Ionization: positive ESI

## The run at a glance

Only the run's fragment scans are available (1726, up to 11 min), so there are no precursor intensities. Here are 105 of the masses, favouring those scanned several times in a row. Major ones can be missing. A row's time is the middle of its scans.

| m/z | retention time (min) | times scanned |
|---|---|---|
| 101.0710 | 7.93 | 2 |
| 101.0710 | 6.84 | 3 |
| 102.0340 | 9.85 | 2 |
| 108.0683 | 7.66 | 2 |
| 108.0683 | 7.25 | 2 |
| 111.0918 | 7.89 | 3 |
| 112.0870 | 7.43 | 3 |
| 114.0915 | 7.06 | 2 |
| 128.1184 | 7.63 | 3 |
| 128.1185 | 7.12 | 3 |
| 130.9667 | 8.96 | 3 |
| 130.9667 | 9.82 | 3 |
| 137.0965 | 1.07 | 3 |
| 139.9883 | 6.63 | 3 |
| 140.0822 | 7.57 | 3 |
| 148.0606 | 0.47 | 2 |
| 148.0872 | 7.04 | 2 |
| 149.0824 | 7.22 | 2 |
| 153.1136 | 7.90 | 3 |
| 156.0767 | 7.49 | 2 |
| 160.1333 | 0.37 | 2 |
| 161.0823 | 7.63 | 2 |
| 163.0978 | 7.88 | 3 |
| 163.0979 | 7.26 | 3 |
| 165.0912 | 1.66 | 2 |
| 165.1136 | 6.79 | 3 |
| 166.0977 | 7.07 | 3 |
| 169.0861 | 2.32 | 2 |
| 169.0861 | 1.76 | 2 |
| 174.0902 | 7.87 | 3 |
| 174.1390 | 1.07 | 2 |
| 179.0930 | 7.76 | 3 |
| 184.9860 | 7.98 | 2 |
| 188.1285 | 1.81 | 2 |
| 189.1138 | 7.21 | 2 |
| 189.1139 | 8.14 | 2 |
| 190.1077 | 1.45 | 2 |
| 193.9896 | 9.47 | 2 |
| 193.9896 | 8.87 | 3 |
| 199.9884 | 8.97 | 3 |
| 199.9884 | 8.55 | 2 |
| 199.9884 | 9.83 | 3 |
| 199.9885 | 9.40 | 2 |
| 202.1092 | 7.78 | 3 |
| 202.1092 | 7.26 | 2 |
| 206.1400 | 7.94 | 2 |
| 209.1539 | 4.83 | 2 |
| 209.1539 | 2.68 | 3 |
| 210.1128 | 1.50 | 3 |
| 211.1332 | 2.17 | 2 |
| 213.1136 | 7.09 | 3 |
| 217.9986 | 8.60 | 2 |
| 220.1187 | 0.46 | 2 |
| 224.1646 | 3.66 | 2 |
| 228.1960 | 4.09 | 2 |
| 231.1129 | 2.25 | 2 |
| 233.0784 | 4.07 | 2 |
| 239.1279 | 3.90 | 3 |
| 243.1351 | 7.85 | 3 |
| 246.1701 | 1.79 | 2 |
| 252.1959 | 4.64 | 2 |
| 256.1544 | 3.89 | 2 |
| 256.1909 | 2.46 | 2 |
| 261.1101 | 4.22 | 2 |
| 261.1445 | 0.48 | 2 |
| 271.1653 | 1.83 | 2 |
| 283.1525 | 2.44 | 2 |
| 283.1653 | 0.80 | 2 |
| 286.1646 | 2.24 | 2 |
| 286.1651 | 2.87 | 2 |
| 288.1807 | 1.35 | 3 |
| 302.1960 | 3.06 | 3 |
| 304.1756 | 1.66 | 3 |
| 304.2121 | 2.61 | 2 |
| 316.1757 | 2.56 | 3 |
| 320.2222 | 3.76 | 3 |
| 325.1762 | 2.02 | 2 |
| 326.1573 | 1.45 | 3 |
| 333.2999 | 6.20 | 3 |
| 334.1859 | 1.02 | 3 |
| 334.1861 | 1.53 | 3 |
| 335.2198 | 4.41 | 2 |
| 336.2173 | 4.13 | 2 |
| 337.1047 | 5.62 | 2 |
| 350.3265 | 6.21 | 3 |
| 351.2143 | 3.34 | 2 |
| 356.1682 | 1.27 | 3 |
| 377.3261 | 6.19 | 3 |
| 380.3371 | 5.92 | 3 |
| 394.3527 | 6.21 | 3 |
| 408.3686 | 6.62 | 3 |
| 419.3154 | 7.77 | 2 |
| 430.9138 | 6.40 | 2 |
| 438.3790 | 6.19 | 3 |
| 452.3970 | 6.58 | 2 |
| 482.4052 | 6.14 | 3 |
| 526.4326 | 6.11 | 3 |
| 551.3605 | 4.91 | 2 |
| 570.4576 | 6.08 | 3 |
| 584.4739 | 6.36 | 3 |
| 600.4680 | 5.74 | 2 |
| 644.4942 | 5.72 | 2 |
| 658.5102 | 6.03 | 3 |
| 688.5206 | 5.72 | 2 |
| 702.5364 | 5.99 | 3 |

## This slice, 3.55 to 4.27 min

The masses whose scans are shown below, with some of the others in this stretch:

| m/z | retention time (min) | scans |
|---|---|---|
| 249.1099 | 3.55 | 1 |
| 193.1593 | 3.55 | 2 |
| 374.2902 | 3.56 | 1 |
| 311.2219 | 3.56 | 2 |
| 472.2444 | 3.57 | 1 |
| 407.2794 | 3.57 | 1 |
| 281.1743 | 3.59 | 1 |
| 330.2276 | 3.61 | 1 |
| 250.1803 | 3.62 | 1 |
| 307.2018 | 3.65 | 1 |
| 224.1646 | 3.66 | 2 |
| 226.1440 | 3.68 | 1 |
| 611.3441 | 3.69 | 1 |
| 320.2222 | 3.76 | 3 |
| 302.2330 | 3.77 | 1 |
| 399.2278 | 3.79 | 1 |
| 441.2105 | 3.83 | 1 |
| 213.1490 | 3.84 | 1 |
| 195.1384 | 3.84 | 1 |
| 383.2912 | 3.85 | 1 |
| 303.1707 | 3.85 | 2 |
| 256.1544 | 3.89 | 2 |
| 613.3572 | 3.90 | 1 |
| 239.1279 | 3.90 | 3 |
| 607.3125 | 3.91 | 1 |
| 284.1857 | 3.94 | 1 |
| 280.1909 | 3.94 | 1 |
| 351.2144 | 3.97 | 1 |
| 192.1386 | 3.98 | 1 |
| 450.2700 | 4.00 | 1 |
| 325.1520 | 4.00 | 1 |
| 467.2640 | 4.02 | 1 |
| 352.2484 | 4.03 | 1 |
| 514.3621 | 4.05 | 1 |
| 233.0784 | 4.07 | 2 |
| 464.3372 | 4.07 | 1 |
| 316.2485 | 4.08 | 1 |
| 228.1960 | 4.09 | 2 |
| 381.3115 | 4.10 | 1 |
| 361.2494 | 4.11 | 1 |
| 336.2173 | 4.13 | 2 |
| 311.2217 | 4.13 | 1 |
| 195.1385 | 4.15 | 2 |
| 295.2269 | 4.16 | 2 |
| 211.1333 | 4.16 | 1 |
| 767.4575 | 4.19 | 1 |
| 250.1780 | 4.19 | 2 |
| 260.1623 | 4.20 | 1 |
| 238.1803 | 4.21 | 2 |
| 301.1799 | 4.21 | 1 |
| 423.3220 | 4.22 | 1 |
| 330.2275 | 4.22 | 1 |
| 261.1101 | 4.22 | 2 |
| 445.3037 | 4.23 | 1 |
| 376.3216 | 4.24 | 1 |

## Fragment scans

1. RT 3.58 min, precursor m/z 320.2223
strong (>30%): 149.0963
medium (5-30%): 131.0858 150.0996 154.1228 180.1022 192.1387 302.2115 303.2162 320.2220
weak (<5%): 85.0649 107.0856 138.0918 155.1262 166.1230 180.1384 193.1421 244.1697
Assigned ions: 192.1387 C12H18NO+, 149.0963 C10H13O+. The ion is C19H30NO3+. Confidence 0.99.

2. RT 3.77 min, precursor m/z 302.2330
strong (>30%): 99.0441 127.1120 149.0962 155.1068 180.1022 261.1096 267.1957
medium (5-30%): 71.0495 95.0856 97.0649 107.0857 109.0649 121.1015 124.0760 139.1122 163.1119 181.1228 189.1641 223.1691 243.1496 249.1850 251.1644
Mass differences fit H2O + NH3 to 267.1957. Fragments: 155.1068 C9H15O2+, 127.1120 C8H15O+. Ion C16H32NO4+, likely [M+NH4]+ of C16H28O4; structure open. Confidence 0.75.

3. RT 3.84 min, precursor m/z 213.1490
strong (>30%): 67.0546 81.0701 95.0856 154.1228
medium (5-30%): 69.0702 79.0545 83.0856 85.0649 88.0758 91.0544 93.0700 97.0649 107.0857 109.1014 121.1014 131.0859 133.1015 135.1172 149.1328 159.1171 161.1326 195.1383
Mass differences fit CH2O2 + H2O to 149.1328. The ion is C12H21O3+. Confidence 1.00.

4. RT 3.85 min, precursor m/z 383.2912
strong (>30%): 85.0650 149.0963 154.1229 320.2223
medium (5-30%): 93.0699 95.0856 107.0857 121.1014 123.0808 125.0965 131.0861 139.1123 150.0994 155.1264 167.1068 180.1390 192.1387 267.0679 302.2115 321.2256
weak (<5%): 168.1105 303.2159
Assigned ions: 320.2223 C19H30NO3+, 192.1387 C12H18NO+, 167.1068 C10H15O2+, 154.1229 C9H16NO+, 149.0963 C10H13O+, 85.0650 C5H9O+. Best ion formula, uncertain: C21H39N2O4+. Confidence 0.51.

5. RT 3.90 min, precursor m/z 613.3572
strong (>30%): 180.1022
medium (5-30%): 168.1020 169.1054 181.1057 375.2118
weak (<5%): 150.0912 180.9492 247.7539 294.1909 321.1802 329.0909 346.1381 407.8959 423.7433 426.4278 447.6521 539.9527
Fragment formulas: 294.1909 C13H28NO6+, 180.1022 C10H14NO2+, 168.1020 C9H14NO2+, 150.0912 C9H12NO+. Ion C33H49N4O7+, likely [M+H]+ of C33H48N4O7; structure open. Confidence 0.89.

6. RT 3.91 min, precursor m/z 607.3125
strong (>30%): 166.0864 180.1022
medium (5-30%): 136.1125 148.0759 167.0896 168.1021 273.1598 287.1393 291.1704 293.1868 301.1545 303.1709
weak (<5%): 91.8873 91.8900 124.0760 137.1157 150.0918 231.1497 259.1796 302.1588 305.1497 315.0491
Assigned product ions: 180.1022 C10H14NO2+, 166.0864 C9H12NO2+. The ion is C33H43N4O7+. Confidence 0.97.

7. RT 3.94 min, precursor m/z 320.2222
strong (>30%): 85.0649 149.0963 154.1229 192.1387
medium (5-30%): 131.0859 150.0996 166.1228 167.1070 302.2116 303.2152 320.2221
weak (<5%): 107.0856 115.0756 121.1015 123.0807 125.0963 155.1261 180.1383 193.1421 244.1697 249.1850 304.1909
Assigned product ions: 154.1229 C9H16NO+, 149.0963 C10H13O+, 85.0649 C5H9O+. The ion is C19H30NO3+. Confidence 0.99.

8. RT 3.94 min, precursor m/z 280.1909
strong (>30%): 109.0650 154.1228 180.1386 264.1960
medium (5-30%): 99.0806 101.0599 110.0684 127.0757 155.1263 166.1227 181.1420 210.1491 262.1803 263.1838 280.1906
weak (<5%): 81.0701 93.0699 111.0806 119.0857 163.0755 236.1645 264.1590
Fragments: 262.1803 C16H24NO2+, 180.1386 C11H18NO+, 166.1227 C10H16NO+, 154.1228 C9H16NO+, 127.0757 C7H11O2+, 109.0650 C7H9O+. The ion is C16H26NO3+. Confidence 0.99.

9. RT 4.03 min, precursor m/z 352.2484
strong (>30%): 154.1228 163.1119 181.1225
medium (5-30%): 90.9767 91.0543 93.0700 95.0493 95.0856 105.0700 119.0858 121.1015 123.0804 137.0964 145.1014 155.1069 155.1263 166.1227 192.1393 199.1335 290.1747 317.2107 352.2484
Assigned product ions: 199.1335 C11H19O3+, 181.1225 C11H17O2+, 163.1119 C11H15O+, 154.1228 C9H16NO+, 137.0964 C9H13O+, 121.1015 C9H13+. The ion is C20H34NO4+. Confidence 0.98.

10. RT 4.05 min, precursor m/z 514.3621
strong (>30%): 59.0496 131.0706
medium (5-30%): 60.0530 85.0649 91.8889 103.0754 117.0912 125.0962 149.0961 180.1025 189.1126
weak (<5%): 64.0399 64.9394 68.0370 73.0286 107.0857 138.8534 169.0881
Fragments with one fitting formula: 149.0961 C10H13O+, 131.0706 C6H11O3+, 117.0912 C6H13O2+, 103.0754 C5H11O2+, 59.0496 C3H7O+. Ranked ion formulas (unconfirmed): C28H49N3NaO4+, score 0.15.

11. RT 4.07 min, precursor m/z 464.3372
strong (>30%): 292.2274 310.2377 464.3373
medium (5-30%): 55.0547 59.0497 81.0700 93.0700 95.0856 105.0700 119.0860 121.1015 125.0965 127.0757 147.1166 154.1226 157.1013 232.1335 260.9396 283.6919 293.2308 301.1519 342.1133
Fragment formulas: 310.2377 C18H32NO3+, 292.2274 C18H30NO2+, 95.0856 C7H11+. Ion C27H46NO5+, likely [M+H]+ of C27H45NO5; structure open. Confidence 0.70.

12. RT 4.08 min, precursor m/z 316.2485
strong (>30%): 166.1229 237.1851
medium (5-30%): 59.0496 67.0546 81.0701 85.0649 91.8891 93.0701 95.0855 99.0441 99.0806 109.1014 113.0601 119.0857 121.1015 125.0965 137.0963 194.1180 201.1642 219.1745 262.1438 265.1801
Assigned ions: 237.1851 C15H25O2+, 201.1642 C15H21+, 166.1229 C10H16NO+, 95.0855 C7H11+. The ion is C17H34NO4+. Confidence 0.92.

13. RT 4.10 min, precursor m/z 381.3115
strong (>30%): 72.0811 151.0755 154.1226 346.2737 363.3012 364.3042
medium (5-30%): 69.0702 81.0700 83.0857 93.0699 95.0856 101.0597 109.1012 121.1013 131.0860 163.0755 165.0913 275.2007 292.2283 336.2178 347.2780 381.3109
Assigned ions: 363.3012 C22H39N2O2+, 72.0811 C4H10N+. Ion C22H41N2O3+, likely [M+H]+ of C22H40N2O3; structure open. Confidence 0.89.

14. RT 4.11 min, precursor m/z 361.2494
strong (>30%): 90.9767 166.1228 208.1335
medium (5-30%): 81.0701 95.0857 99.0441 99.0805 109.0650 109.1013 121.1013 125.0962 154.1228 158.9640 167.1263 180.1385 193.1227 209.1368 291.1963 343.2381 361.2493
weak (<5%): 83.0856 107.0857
Assigned product ions: 208.1335 C12H18NO2+, 166.1228 C10H16NO+. Ion C21H33N2O3+, likely [M+H]+ of C21H32N2O3; structure open. Confidence 0.93.

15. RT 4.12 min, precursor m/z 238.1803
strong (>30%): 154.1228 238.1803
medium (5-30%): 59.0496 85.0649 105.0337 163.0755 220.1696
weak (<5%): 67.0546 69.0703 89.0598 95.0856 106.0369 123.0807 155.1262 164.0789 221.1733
Fragment formulas: 220.1696 C14H22NO+, 154.1228 C9H16NO+, 105.0337 C7H5O+, 59.0496 C3H7O+. The ion is C14H24NO2+. Confidence 0.94.

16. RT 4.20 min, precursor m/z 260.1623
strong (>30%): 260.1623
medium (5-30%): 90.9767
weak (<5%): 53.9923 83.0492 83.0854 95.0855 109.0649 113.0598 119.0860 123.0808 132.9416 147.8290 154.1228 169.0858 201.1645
The ion is C14H23NNaO2+. This ion alone may not settle the call. Confidence 0.92.

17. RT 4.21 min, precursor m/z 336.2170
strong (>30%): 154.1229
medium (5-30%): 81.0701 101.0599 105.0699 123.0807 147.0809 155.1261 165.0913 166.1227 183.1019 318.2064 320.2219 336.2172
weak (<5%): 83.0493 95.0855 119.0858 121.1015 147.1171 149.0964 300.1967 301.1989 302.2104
Peaks explained: 318.2064 C19H28NO3+, 183.1019 C10H15O3+, 165.0913 C10H13O2+, 154.1229 C9H16NO+, 105.0699 C8H9+, 101.0599 C5H9O2+. Ion C19H30NO4+, likely [M+H]+ of C19H29NO4; structure open. Confidence 0.78.

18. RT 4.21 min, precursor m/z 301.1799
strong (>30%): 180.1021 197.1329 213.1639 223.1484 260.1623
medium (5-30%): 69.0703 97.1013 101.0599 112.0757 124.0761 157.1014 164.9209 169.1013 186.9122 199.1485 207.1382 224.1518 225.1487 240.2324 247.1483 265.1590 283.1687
Mass differences fit H2O to 283.1687, 2 H2O to 265.1590, 3 H2O to 247.1483. Assigned product ions: 283.1687 C19H23O2+, 223.1484 C17H19+, 213.1639 C16H21+, 197.1329 C15H17+. Ion C19H25O3+, likely [M+H]+ of C19H24O3; structure open. Confidence 0.79.
Candidates for C19H24O3 [M+H]+, with the chance of each: 0.43 Cc1ccc2c(c1)C=CC(C)C2CCC1CC(O)CC(=O)O1; 0.57 something else

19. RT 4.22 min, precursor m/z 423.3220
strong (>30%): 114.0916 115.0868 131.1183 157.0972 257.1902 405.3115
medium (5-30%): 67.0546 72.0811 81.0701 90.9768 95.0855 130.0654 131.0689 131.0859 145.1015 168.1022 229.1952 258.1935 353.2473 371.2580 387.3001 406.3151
Ion C24H43N2O4+, likely [M+H]+ of C24H42N2O4; structure open. Confidence 0.87.

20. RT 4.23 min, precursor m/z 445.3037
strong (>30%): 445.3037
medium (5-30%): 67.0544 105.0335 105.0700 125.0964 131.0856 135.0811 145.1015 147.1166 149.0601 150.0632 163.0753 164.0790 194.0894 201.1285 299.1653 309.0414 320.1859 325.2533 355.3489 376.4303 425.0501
Appears at about the same time as scan 19, and together they fit one molecule, C24H42N2O4, as [M+H]+ there and [M+Na]+ here. That would make the ion C24H42N2NaO4+.

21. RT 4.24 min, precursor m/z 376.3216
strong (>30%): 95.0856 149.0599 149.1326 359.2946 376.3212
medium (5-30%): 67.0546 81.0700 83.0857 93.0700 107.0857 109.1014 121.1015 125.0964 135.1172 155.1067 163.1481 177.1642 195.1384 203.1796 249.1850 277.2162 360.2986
Fragment formulas: 359.2946 C24H39O2+, 95.0856 C7H11+. Ion C24H42NO2+, likely [M+H]+ of C24H41NO2; structure open. Confidence 0.86.
Candidates for C24H41NO2 [M+H]+, with the chance of each: 0.11 CC(CCC(=O)O)C1CCC2C3CCC4CC(N)CCC4(C)C3CCC12C (in silico); 0.04 CC(CCC(=O)O)C1C(N)CC2C3CCC4CCCCC4(C)C3CCC21C; 0.03 CC(C(N)CC(=O)O)C1CCC2C3CCC4CCCCC4(C)C3CCC12C; 0.03 CC(CCC(=O)ON)C1CCC2C3CCC4CCCCC4(C)C3CCC12C; 0.79 something else

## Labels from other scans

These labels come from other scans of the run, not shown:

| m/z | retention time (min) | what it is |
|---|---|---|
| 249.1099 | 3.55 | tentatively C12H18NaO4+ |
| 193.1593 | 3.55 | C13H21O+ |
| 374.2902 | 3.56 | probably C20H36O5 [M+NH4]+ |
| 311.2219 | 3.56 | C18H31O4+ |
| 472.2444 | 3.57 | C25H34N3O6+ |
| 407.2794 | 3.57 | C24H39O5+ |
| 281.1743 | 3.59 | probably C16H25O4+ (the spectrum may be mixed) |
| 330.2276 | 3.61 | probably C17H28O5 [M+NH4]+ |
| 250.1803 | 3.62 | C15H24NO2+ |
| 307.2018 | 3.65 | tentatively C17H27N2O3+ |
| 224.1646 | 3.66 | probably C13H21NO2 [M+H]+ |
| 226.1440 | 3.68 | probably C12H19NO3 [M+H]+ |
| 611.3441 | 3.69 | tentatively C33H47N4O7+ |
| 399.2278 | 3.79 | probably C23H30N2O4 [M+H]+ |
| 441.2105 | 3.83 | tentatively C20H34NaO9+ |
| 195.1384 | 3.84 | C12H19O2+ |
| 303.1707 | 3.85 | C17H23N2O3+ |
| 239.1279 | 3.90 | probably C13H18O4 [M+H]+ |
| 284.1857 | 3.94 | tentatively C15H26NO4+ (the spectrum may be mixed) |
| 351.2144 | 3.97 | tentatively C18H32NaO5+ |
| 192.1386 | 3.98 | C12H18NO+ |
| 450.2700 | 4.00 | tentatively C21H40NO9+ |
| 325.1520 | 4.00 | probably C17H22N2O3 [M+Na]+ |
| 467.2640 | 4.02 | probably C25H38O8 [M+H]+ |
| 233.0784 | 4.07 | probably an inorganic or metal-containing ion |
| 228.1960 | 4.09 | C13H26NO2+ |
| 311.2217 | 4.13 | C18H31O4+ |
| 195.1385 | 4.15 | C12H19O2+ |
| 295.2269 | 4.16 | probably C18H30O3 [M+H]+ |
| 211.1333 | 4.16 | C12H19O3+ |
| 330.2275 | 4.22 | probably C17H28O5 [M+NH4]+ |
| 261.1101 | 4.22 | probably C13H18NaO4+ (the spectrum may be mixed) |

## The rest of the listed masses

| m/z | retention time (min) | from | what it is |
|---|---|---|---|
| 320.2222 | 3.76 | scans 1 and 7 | C19H30NO3+ |
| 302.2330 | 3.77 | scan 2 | probably C16H28O4 [M+NH4]+ |
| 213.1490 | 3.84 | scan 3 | C12H21O3+ |
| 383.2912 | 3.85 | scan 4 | tentatively C21H39N2O4+ |
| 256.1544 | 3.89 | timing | probably [M+NH4]+ of the molecule that gives 239.1279 (C13H18O4) |
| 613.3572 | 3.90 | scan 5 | probably C33H48N4O7 [M+H]+ |
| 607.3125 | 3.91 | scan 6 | C33H43N4O7+ |
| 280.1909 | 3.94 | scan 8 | C16H26NO3+ |
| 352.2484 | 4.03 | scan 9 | C20H34NO4+ |
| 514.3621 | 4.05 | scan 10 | not assigned |
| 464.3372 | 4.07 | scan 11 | probably C27H45NO5 [M+H]+ |
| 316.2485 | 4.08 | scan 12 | C17H34NO4+ |
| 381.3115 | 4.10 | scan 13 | probably C22H40N2O3 [M+H]+ |
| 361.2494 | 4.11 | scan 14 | probably C21H32N2O3 [M+H]+ |
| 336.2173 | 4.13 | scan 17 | probably C19H29NO4 [M+H]+ |
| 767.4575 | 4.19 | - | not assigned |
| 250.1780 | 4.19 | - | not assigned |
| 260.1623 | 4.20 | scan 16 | probably C14H23NNaO2+ |
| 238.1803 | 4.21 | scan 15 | C14H24NO2+ |
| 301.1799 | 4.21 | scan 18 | probably C19H24O3 [M+H]+ |
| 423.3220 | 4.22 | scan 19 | probably C24H42N2O4 [M+H]+ |
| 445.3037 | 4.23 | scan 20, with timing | probably [M+Na]+ of the molecule that gives 423.3220 (C24H42N2O4) |
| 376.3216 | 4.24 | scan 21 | probably C24H41NO2 [M+H]+ |

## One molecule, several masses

- At 3.90 min, 2 masses probably come from one molecule, C13H18O4: 239.1279 [M+H]+ and 256.1544 [M+NH4]+.
- At 4.22 min, 2 masses probably come from one molecule, C24H42N2O4: 423.3220 [M+H]+ and 445.3037 [M+Na]+.